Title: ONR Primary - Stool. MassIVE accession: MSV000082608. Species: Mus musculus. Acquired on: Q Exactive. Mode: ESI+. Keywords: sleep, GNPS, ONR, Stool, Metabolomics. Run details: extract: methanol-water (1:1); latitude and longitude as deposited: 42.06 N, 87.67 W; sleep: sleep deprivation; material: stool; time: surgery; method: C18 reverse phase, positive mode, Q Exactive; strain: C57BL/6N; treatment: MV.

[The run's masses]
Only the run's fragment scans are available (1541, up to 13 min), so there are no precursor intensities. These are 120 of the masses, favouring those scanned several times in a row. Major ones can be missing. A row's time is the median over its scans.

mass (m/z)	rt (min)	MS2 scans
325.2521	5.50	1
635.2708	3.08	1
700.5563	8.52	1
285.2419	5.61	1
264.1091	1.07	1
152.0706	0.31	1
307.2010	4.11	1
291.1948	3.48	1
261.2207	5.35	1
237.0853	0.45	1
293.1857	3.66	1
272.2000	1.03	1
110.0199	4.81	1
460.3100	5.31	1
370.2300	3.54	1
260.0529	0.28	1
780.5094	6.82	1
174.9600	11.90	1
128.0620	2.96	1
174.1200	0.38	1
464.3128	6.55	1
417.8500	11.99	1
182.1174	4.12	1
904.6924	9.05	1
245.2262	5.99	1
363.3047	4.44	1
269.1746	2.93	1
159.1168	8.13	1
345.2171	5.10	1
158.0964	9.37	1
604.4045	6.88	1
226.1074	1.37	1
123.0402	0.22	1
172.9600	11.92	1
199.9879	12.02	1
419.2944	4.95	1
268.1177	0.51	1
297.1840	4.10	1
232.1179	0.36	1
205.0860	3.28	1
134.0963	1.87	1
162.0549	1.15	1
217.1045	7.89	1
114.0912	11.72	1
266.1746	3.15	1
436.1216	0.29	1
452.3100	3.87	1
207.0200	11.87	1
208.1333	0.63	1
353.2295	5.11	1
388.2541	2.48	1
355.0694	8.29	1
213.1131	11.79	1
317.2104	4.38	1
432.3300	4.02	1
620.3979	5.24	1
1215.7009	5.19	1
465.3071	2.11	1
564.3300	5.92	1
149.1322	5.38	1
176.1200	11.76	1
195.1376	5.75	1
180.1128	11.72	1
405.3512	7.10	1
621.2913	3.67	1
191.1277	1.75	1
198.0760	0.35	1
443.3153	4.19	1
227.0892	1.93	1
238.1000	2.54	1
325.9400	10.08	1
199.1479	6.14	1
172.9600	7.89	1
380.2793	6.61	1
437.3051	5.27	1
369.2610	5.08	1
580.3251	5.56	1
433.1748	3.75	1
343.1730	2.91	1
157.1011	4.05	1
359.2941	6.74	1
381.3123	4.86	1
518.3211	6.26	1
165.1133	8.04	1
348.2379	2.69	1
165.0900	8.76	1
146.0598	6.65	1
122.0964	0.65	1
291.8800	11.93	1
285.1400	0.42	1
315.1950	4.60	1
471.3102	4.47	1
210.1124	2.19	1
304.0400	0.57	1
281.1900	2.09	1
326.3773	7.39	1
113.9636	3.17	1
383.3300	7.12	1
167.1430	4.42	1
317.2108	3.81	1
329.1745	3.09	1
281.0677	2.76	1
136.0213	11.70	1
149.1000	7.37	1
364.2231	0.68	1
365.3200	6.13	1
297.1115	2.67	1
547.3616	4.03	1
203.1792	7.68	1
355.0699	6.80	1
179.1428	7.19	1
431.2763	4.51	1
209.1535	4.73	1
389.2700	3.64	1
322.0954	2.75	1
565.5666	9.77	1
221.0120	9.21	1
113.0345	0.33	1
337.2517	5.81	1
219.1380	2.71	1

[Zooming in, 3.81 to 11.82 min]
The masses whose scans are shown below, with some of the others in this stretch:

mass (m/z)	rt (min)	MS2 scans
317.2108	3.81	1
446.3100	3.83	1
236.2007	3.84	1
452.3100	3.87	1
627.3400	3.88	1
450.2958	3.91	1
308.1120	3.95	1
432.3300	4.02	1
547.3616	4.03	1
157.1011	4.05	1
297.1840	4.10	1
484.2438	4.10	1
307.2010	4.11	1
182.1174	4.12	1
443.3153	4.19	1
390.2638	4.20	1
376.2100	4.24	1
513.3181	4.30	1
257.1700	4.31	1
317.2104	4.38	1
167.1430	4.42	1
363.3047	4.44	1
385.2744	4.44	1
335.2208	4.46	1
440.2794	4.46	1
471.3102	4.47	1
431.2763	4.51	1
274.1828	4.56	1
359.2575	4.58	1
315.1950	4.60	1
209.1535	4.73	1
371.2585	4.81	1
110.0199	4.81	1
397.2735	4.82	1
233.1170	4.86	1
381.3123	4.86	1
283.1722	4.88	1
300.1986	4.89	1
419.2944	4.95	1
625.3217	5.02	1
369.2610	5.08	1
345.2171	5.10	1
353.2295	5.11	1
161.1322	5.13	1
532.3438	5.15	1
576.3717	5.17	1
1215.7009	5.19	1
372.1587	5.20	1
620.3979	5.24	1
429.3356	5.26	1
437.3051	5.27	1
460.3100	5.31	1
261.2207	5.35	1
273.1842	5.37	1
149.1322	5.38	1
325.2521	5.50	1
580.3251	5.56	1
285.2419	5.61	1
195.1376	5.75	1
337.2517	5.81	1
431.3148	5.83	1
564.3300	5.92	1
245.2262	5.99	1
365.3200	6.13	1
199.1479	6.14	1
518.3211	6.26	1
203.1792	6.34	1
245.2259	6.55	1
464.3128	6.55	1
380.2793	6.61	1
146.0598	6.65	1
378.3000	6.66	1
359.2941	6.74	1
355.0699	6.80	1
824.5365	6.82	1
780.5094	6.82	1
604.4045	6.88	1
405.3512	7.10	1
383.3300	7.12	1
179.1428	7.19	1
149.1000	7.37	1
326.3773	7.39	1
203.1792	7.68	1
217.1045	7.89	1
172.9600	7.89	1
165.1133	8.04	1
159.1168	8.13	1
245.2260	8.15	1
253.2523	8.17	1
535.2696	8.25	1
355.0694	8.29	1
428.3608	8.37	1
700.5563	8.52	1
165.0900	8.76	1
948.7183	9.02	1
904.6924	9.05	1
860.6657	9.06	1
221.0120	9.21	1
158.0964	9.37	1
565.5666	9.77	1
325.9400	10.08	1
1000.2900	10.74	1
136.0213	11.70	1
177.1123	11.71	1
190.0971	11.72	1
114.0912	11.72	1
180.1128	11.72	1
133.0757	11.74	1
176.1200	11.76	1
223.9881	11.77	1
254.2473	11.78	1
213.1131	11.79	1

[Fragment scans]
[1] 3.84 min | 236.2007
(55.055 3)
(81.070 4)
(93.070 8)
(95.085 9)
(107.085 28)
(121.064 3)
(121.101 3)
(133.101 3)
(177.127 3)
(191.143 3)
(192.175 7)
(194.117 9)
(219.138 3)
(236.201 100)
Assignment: Ion formula C15H26NO+; adduct and structure open.
Peaks:
  55.055 C4H7+
  81.070 C6H9+
  93.070 C7H9+
  95.085 C7H11+
  107.085 C8H11+
  121.064 C8H9O+
  121.101 C9H13+
  133.101 C10H13+
  177.127 C12H17O+ (loss of C3H9N)
  191.143 C13H19O+ (loss of C2H7N)
  192.175 C13H22N+ (loss of C2H4O)
  236.201 C15H26NO+ precursor

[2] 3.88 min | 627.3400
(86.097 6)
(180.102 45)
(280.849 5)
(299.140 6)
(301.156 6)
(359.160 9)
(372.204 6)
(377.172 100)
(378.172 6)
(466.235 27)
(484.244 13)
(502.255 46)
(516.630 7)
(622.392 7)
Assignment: Best ion formula, uncertain: C33H47N4O8+.
Peaks:
  86.097 C5H12N+
  180.102 C10H14NO2+
  299.140 C17H19N2O3+
  359.160 C19H23N2O5+
  377.172 C19H25N2O6+
  484.244 C26H34N3O6+
  502.255 C26H36N3O7+

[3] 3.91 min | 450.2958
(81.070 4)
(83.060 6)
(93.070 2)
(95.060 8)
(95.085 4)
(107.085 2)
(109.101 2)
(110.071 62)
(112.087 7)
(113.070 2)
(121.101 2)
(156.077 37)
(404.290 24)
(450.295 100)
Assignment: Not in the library, but it fragments like FA 18:2 amide of histidine offset by +31.9898 = +O2. That gives C24H39N3O5 ([M+H]+). Probably two more oxygens; the site is not known. Treat the relationship as a lead only.
Peaks:
  81.070 C6H9+
  83.060 C4H7N2+
  95.060 C5H7N2+
  95.085 C7H11+
  110.071 C5H8N3+
  112.087 C5H10N3+
  156.077 C6H10N3O2+
  404.290 C23H38N3O3+ (loss of CH2O2)
  450.295 C24H40N3O5+ precursor

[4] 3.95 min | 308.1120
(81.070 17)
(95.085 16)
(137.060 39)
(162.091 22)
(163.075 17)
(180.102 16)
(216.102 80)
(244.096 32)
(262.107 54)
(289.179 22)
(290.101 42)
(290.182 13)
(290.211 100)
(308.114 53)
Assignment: Best ion formula, uncertain: C15H18NO6+.
Peaks:
  81.070 C6H9+
  95.085 C7H11+
  137.060 C8H9O2+
  162.091 C10H12NO+
  163.075 C10H11O2+
  180.102 C10H14NO2+
  216.102 C13H14NO2+ (loss of C2H4O4)
  244.096 C14H14NO3+ (loss of CH2O2 + H2O)
  262.107 C14H16NO4+ (loss of CH2O2)
  290.101 C15H16NO5+ (loss of H2O)
  308.114 C15H18NO6+ precursor

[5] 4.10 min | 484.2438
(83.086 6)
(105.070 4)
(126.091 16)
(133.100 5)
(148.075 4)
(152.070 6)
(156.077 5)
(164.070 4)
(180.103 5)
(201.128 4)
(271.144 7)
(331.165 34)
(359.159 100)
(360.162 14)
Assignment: Ion formula C26H34N3O6+; adduct and structure open.
Peaks:
  83.086 C6H11+
  105.070 C8H9+
  126.091 C7H12NO+
  133.100 C10H13+
  148.075 C9H10NO+
  152.070 C8H10NO2+
  156.077 C6H10N3O2+
  164.070 C9H10NO2+
  180.103 C10H14NO2+
  201.128 C14H17O+
  271.144 C16H19N2O2+
  331.165 C18H23N2O4+
  359.159 C19H23N2O5+

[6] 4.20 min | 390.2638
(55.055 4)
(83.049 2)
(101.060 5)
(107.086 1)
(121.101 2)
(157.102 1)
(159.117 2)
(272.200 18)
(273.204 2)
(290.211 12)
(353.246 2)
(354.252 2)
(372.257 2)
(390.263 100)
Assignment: Best ion formula, uncertain: C23H36NO4+.
Peaks:
  55.055 C4H7+
  83.049 C5H7O+
  101.060 C5H9O2+
  107.086 C8H11+
  121.101 C9H13+
  157.102 C12H13+
  159.117 C12H15+
  272.200 C18H26NO+
  290.211 C18H28NO2+
  390.263 C23H36NO4+ precursor

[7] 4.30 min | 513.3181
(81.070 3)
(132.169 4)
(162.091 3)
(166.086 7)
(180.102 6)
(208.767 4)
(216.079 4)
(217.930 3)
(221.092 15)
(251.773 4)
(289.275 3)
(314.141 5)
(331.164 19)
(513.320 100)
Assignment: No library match. No formula scored well. Low-mass fragments fit 81.070 C6H9+.

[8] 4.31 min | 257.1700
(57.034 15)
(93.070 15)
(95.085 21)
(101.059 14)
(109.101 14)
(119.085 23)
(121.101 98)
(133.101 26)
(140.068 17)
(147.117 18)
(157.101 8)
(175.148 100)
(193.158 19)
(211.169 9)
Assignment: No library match. No formula scored well. Low-mass fragments fit 121.101 C9H13+, 109.101 C8H13+, 93.070 C7H9+, 57.034 C3H5O+.

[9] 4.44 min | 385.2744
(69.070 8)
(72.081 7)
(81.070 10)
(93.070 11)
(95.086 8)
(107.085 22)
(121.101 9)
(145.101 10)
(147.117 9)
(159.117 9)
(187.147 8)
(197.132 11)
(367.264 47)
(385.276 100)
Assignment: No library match. No formula scored well. Losses from the precursor: H2O to 367.264. Low-mass fragments fit 159.117 C12H15+, 147.117 C11H15+, 145.101 C11H13+, 121.101 C9H13+, 107.085 C8H11+, 95.086 C7H11+, 93.070 C7H9+, 81.070 C6H9+, 72.081 C4H10N+, 69.070 C5H9+.

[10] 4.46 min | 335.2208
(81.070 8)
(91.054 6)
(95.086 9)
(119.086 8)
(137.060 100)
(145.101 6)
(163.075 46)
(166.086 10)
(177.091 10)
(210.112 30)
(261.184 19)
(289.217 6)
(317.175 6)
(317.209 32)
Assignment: Ion formula C20H31O4+; adduct and structure open.
Peaks:
  81.070 C6H9+
  91.054 C7H7+
  95.086 C7H11+
  119.086 C9H11+
  137.060 C8H9O2+
  145.101 C11H13+
  163.075 C10H11O2+
  177.091 C11H13O2+
  261.184 C17H25O2+ (loss of C3H6O2)
  289.217 C19H29O2+ (loss of CH2O2)

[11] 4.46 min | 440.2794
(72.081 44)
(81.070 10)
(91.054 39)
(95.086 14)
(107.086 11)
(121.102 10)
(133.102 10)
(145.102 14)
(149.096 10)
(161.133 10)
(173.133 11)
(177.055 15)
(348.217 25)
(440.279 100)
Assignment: Ion formula C27H38NO4+; adduct and structure open.
Peaks:
  72.081 C4H10N+
  81.070 C6H9+
  91.054 C7H7+
  95.086 C7H11+
  107.086 C8H11+
  121.102 C9H13+
  133.102 C10H13+
  145.102 C11H13+
  149.096 C10H13O+
  161.133 C12H17+
  173.133 C13H17+
  177.055 C10H9O3+
  348.217 C20H30NO4+ (loss of C7H8)
  440.279 C27H38NO4+ precursor

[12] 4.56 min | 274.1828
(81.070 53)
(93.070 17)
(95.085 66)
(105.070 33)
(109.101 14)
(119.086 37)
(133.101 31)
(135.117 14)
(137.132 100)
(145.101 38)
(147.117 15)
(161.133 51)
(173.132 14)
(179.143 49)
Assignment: Best ion formula, uncertain: C14H28NO2S+.
Peaks:
  81.070 C6H9+
  93.070 C7H9+
  95.085 C7H11+
  105.070 C8H9+
  109.101 C8H13+
  119.086 C9H11+
  133.101 C10H13+
  135.117 C10H15+
  137.132 C10H17+
  145.101 C11H13+
  147.117 C11H15+
  161.133 C12H17+
  173.132 C13H17+
  179.143 C12H19O+

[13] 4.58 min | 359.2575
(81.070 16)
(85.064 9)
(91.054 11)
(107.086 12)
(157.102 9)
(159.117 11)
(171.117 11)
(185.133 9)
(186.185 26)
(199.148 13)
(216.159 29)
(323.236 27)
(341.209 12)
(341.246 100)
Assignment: Ion formula C23H35O3+; adduct and structure open.
Peaks:
  81.070 C6H9+
  85.064 C5H9O+
  91.054 C7H7+
  107.086 C8H11+
  157.102 C12H13+
  159.117 C12H15+
  171.117 C13H15+
  199.148 C15H19+
  323.236 C23H31O+ (loss of 2 H2O)
  341.246 C23H33O2+ (loss of H2O)

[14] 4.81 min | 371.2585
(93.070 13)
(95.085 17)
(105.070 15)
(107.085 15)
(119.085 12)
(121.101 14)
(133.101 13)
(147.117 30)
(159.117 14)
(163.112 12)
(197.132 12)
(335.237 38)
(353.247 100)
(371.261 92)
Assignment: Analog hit: ChenoDeoxyCholic acid | CC(CCC(=O)O)C1CCC2C3C(O)CC4CC(O)CCC4(C)C3CCC12C | [M+H-H2O]+ | delta -4.0313 | -H4. That gives C24H35O3+. The formula is firmer than the structure.
Peaks:
  93.070 C7H9+
  95.085 C7H11+
  105.070 C8H9+
  107.085 C8H11+
  119.085 C9H11+
  121.101 C9H13+
  133.101 C10H13+
  147.117 C11H15+
  159.117 C12H15+
  163.112 C11H15O+
  197.132 C15H17+
  335.237 C24H31O+ (loss of 2 H2O)
  353.247 C24H33O2+ (loss of H2O)
  371.261 C24H35O3+ precursor

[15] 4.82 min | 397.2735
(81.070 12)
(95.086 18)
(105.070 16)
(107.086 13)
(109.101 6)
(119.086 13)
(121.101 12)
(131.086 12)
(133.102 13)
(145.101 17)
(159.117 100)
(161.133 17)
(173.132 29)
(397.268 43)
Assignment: Best ion formula, uncertain: C26H37O3+.
Peaks:
  81.070 C6H9+
  95.086 C7H11+
  105.070 C8H9+
  107.086 C8H11+
  109.101 C8H13+
  119.086 C9H11+
  121.101 C9H13+
  131.086 C10H11+
  133.102 C10H13+
  145.101 C11H13+
  159.117 C12H15+
  161.133 C12H17+
  173.132 C13H17+

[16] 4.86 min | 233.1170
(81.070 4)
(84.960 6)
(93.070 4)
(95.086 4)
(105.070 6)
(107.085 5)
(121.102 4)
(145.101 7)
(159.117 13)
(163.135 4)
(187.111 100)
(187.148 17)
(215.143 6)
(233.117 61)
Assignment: Ion C14H17O3+, likely [M+H]+ of C14H16O3; structure open.
Peaks:
  105.070 C8H9+
  107.085 C8H11+
  145.101 C11H13+ (loss of C3H4O3)
  159.117 C12H15+ (loss of C2H2O3)
  187.111 C13H15O+ (loss of CH2O2)
  233.117 C14H17O3+ precursor

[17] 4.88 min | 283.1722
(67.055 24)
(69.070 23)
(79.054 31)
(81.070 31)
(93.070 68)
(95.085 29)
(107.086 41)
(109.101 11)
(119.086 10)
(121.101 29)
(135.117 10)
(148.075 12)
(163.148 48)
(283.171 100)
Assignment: Ion formula C16H27O2S+; adduct and structure open. This ion alone may not settle the call.
Peaks:
  67.055 C5H7+
  69.070 C5H9+
  79.054 C6H7+
  81.070 C6H9+
  93.070 C7H9+
  95.085 C7H11+
  107.086 C8H11+
  109.101 C8H13+
  119.086 C9H11+
  121.101 C9H13+
  135.117 C10H15+
  163.148 C12H19+
  283.171 C16H27O2S+ precursor

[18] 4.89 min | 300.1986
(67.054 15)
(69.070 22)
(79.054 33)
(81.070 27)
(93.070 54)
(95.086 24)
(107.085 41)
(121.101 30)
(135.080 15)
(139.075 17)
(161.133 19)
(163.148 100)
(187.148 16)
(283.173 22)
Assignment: Ion formula C16H30NO2S+; adduct and structure open.
Peaks:
  67.054 C5H7+
  69.070 C5H9+
  79.054 C6H7+
  81.070 C6H9+
  93.070 C7H9+
  95.086 C7H11+
  107.085 C8H11+
  121.101 C9H13+
  135.080 C9H11O+
  139.075 C8H11O2+
  161.133 C12H17+
  163.148 C12H19+
  187.148 C14H19+
  283.173 C16H27O2S+ (loss of NH3)

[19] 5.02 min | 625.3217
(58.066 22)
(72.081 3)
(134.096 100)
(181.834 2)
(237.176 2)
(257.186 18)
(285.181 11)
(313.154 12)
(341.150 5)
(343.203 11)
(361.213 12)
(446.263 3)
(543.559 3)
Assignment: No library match. No formula scored well. Low-mass fragments fit 134.096 C9H12N+, 58.066 C3H8N+.

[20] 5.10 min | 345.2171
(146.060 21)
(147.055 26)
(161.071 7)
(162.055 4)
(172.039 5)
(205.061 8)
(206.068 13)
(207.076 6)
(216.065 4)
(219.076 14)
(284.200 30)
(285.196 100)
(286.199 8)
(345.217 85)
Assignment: Ion C20H29N2O3+, likely [M+H]+ of C20H28N2O3; structure open.
Peaks:
  146.060 C9H8NO+
  147.055 C8H7N2O+
  161.071 C9H9N2O+
  162.055 C9H8NO2+
  172.039 C10H6NO2+
  205.061 C10H9N2O3+
  206.068 C10H10N2O3+•
  207.076 C10H11N2O3+
  219.076 C11H11N2O3+
  284.200 C19H26NO+ (loss of CH3NO2)
  285.196 C18H25N2O+ (loss of C2H4O2)
  345.217 C20H29N2O3+ precursor

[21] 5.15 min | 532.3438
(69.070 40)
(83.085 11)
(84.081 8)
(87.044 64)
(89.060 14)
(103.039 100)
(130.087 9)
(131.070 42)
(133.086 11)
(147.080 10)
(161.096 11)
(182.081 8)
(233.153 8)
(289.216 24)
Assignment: Ion C27H50NO9+, likely [M+NH4]+ of C27H46O9; structure open.
Peaks:
  69.070 C5H9+
  83.085 C6H11+
  87.044 C4H7O2+
  89.060 C4H9O2+
  103.039 C4H7O3+
  131.070 C6H11O3+
  133.086 C6H13O3+
  147.080 C10H11O+
  161.096 C11H13O+
  182.081 C9H12NO3+
  233.153 C15H21O2+
  289.216 C19H29O2+

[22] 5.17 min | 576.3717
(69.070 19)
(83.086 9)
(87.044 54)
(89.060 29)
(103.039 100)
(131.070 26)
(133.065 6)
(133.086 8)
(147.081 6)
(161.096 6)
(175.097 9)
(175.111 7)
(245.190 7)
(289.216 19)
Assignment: Ion C29H54NO10+, likely [M+NH4]+ of C29H50O10; structure open.
Peaks:
  69.070 C5H9+
  83.086 C6H11+
  87.044 C4H7O2+
  89.060 C4H9O2+
  103.039 C4H7O3+
  131.070 C6H11O3+
  133.065 C9H9O+
  133.086 C6H13O3+
  147.081 C10H11O+
  161.096 C11H13O+
  175.097 C8H15O4+
  175.111 C12H15O+
  245.190 C17H25O+
  289.216 C19H29O2+

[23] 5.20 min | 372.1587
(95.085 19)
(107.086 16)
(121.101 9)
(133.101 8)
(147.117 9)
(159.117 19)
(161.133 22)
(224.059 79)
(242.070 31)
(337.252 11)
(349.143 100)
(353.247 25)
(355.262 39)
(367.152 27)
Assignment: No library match. No formula scored well. Low-mass fragments fit 161.133 C12H17+, 159.117 C12H15+, 147.117 C11H15+, 133.101 C10H13+, 121.101 C9H13+, 107.086 C8H11+, 95.085 C7H11+.

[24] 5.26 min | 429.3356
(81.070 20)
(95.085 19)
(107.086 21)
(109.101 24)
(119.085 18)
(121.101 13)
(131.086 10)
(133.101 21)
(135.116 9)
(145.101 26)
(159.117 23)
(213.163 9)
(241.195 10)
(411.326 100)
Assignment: Level 3: related to the [M+H-H2O]+ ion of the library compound, CCOC(=O)CCC(C)C1CCC2C3CCC4CC(O)CCC4(C)C3CC(O)C12C, with +C2H2 (+26.0157 Da). That gives C28H45O3+. Most simply C2H2 more (two carbons and a double bond), position undetermined. The link is tentative.
Peaks:
  81.070 C6H9+
  95.085 C7H11+
  107.086 C8H11+
  109.101 C8H13+
  119.085 C9H11+
  121.101 C9H13+
  131.086 C10H11+
  133.101 C10H13+
  135.116 C10H15+
  145.101 C11H13+
  159.117 C12H15+
  213.163 C16H21+
  241.195 C18H25+
  411.326 C28H43O2+ (loss of H2O)

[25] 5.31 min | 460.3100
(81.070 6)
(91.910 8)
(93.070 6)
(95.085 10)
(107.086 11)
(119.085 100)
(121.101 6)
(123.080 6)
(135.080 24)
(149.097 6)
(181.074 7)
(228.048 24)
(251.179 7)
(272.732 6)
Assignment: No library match. No formula scored well. Low-mass fragments fit 135.080 C9H11O+, 121.101 C9H13+, 119.085 C9H11+, 107.086 C8H11+, 95.085 C7H11+, 93.070 C7H9+, 81.070 C6H9+.

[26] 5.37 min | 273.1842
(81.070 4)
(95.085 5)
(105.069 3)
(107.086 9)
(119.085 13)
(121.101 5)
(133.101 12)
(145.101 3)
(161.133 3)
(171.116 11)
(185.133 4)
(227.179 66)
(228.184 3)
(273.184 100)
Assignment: Ion formula C18H25O2+; adduct and structure open.
Candidates for C18H24O2 [M+H]+, with the chance of each:
  C=C1CC23CC1CCC2C12CCCC(C)(C(=O)O1)C2C3 (in silico) 6%
  O=C(O)C12CCCC1C1CCC3=CCCCC3=C1CC2 4%
  CC12CCC3C(CC=C4C=CCCC43C)C1COC2=O 3%
  C=C1CCCC2(C)CC3OC(=O)C4(CC45CC5)C3CC12 3%
  something else 84%
Peaks:
  81.070 C6H9+
  95.085 C7H11+
  105.069 C8H9+
  107.086 C8H11+
  119.085 C9H11+
  121.101 C9H13+
  133.101 C10H13+
  145.101 C11H13+
  161.133 C12H17+
  171.116 C13H15+
  185.133 C14H17+ (loss of C4H8O2)
  227.179 C17H23+ (loss of CH2O2)
  273.184 C18H25O2+ precursor

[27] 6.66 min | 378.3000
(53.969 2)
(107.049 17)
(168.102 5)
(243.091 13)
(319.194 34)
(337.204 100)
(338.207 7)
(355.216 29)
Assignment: Ion formula C23H40NO3+; adduct and structure open. A better scan would help confirm this. Much of the strong signal is not assigned to this ion.

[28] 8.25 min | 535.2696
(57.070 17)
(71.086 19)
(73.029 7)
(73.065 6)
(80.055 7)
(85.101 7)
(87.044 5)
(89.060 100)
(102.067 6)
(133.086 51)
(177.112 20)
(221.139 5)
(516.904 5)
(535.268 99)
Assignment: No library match. Candidate ion formulas, none certain: C32H39O7+, score 0.30. Low-mass fragments fit 133.086 C6H13O3+, 89.060 C4H9O2+, 85.101 C6H13+, 73.065 C4H9O+, 73.029 C3H5O2+, 71.086 C5H11+, 57.070 C4H9+.

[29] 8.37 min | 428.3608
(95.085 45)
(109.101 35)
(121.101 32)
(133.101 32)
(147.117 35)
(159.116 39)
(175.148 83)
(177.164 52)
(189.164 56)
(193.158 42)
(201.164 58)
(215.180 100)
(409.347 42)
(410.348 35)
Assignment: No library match. No formula scored well. Low-mass fragments fit 147.117 C11H15+, 133.101 C10H13+, 121.101 C9H13+, 109.101 C8H13+, 95.085 C7H11+.

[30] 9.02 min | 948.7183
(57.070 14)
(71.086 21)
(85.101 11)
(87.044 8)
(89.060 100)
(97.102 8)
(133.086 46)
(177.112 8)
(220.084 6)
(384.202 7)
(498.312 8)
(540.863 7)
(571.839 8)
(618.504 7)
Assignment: Ion C48H102NO16+, likely [M+NH4]+ of C48H98O16; structure open. Class: Organooxygen compounds.
Candidates for C48H98O16 [M+NH4]+, with the chance of each:
  CCCCCCCCCCCCCCCCCCOCCOCCOCCOCCOCCOCCOCCOCCOCCOCCOCCOCCOCCOCCOCCO 48%
  something else 52%
Peaks:
  57.070 C4H9+
  71.086 C5H11+
  85.101 C6H13+
  87.044 C4H7O2+
  89.060 C4H9O2+
  97.102 C7H13+
  133.086 C6H13O3+
  177.112 C8H17O4+
  384.202 C19H30NO7+

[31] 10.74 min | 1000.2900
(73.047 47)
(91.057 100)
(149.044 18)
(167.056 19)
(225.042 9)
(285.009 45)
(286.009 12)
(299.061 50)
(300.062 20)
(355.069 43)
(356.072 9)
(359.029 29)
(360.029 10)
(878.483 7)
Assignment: Likely siloxane background ion.

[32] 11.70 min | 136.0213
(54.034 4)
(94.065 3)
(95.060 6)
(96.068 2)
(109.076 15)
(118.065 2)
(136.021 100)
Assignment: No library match. No formula scored well.

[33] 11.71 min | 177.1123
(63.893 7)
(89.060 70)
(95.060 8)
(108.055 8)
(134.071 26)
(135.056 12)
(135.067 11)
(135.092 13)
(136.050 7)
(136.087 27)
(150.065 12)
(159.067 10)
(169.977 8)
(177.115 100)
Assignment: Possibly a dimer of the ion at 89.060. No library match. No formula scored well. Losses from the precursor: C3H6 to 135.067. Low-mass fragments fit 136.087 C7H10N3+, 135.092 C8H11N2+, 135.067 C6H7N4+, 134.071 C7H8N3+, 108.055 C5H6N3+, 95.060 C5H7N2+, 89.060 C4H9O2+.

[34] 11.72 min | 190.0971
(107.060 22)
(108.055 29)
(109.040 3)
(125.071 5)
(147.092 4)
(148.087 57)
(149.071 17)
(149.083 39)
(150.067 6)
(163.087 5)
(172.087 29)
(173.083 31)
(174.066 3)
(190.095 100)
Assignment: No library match. No formula scored well. Losses from the precursor: H2O to 172.087, C2H2O to 148.087. Low-mass fragments fit 172.087 C10H10N3+, 148.087 C8H10N3+, 147.092 C9H11N2+, 109.040 C5H5N2O+, 108.055 C5H6N3+, 107.060 C6H7N2+.

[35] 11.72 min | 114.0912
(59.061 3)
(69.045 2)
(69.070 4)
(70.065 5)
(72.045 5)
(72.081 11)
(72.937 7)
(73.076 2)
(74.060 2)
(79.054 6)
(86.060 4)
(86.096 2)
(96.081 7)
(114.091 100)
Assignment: Ion C6H12NO+, likely [M+H]+ of C6H11NO; structure open.
Candidates for C6H11NO [M+H]+, with the chance of each:
  Caprolactam, OC1=NCCCCC1 27%
  3-iminohexan-2-one, CCCC(=N)C(C)=O 11%
  1-imino-4-methylpentan-2-one, CC(C)CC(=O)C=N 3%
  something else 59%
Peaks:
  69.070 C5H9+ (loss of CH3NO)
  70.065 C4H8N+ (loss of C2H4O)
  72.045 C3H6NO+ (loss of C3H6)
  72.081 C4H10N+ (loss of C2H2O)
  74.060 C3H8NO+ (loss of C3H4)
  79.054 C6H7+ (loss of H2O + NH3)
  86.060 C4H8NO+ (loss of C2H4)
  86.096 C5H12N+ (loss of CO)
  96.081 C6H10N+ (loss of H2O)
  114.091 C6H12NO+ precursor

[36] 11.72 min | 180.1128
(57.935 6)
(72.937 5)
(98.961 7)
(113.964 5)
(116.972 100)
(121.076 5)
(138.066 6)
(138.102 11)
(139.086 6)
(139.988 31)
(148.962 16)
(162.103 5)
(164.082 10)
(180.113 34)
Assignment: Best ion formula, uncertain: C9H14N3O+. A better scan would help confirm this. Much of the strong signal is not assigned to this ion.

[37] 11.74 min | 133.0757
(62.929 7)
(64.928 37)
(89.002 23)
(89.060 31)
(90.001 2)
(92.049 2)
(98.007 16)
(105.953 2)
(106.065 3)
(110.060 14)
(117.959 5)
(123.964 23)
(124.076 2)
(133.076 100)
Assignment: Ion formula C8H9N2+; adduct and structure open. Possibly formed in the source. Much of the strong signal is not assigned to this ion.

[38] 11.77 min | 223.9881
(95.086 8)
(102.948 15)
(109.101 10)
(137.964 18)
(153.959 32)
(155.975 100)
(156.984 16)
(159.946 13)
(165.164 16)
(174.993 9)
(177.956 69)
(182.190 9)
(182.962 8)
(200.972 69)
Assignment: Likely inorganic or metal-containing ion.

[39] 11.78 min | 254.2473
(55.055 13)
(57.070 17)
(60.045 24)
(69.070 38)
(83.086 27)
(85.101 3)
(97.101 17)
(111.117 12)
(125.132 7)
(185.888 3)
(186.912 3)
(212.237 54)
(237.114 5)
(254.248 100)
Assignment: Ion C16H32NO+, likely [M+H]+ of C16H31NO; structure open.
Peaks:
  55.055 C4H7+
  57.070 C4H9+
  60.045 C2H6NO+
  69.070 C5H9+
  83.086 C6H11+
  85.101 C6H13+
  97.101 C7H13+
  111.117 C8H15+
  125.132 C9H17+
  212.237 C14H30N+ (loss of C2H2O)
  254.248 C16H32NO+ precursor

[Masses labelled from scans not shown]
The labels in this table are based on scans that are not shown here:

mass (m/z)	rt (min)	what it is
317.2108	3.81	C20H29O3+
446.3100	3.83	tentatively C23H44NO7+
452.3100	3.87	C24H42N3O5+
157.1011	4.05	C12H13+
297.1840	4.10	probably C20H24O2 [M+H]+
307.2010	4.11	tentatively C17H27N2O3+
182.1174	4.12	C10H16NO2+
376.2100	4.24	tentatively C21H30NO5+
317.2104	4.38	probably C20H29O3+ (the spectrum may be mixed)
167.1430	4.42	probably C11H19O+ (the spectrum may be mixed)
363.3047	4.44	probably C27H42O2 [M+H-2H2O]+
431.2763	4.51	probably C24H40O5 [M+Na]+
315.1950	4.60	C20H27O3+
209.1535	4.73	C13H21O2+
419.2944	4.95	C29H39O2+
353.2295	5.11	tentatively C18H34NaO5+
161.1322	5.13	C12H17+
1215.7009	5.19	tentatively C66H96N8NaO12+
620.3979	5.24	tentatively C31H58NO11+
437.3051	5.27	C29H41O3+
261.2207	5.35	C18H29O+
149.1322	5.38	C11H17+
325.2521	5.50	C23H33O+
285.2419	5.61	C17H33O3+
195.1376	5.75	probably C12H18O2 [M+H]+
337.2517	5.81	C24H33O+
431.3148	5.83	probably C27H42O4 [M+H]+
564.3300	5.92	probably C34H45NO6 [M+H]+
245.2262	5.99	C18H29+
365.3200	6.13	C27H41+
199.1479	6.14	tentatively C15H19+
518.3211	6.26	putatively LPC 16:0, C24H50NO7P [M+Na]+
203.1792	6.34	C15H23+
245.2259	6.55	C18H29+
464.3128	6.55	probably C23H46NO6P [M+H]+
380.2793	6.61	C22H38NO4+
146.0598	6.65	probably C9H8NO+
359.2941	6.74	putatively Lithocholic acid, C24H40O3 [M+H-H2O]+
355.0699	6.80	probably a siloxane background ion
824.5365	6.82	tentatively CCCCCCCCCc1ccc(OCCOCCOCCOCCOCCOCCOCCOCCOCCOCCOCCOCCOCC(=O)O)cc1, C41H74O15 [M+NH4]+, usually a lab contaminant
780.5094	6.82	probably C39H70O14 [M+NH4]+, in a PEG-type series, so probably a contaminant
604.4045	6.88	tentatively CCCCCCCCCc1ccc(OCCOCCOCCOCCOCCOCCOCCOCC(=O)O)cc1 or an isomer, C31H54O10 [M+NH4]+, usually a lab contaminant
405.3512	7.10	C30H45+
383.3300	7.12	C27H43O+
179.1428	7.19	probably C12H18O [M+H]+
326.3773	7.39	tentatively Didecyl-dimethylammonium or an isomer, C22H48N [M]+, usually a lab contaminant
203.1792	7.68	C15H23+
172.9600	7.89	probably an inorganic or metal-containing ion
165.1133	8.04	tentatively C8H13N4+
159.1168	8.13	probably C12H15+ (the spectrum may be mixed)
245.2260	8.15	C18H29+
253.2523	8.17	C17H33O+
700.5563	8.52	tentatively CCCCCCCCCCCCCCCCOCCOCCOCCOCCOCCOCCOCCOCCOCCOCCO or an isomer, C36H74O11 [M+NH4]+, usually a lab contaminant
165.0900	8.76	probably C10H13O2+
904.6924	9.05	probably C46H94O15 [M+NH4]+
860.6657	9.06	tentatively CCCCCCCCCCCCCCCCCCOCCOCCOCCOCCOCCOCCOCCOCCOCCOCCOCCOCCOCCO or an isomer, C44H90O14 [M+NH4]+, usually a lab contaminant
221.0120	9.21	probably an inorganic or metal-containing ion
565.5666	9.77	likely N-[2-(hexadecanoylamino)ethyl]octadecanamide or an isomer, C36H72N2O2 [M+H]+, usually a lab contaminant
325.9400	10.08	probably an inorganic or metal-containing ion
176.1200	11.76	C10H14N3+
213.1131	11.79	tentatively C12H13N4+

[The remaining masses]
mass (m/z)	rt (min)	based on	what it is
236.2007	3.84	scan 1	C15H26NO+
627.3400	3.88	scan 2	tentatively C33H47N4O8+
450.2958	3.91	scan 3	probably C24H39N3O5 [M+H]+
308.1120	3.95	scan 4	tentatively C15H18NO6+
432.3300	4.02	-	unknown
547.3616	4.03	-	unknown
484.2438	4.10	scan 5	C26H34N3O6+
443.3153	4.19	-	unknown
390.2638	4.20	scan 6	tentatively C23H36NO4+
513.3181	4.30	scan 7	unknown
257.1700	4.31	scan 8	unknown
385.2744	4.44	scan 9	unknown
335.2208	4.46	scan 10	C20H31O4+
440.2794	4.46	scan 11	C27H38NO4+
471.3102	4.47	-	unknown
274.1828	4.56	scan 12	tentatively C14H28NO2S+
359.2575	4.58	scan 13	C23H35O3+
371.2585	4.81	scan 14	C24H35O3+
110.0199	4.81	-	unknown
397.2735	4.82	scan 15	tentatively C26H37O3+
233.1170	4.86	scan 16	probably C14H16O3 [M+H]+
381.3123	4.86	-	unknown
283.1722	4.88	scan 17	probably C16H27O2S+
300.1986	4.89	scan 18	C16H30NO2S+
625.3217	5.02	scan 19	unknown
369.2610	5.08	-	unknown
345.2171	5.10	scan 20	probably C20H28N2O3 [M+H]+
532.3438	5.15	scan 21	probably C27H46O9 [M+NH4]+
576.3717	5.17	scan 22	probably C29H50O10 [M+NH4]+
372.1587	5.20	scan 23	unknown
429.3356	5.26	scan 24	C28H45O3+
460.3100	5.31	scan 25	unknown
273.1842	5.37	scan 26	C18H25O2+
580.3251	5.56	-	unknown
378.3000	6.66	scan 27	probably C23H40NO3+ (the spectrum may be mixed)
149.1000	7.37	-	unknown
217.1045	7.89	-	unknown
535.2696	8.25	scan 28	unknown
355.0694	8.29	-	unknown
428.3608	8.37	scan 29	unknown
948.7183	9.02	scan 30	probably C48H98O16 [M+NH4]+
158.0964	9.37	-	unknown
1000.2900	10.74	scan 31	probably a siloxane background ion
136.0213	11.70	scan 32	unknown
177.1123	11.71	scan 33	unknown
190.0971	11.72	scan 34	unknown
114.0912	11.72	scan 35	probably C6H11NO [M+H]+
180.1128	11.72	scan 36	tentatively C9H14N3O+ (the spectrum may be mixed)
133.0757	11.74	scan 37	probably C8H9N2+ (the spectrum may be mixed)
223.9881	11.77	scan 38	probably an inorganic or metal-containing ion
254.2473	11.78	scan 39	probably C16H31NO [M+H]+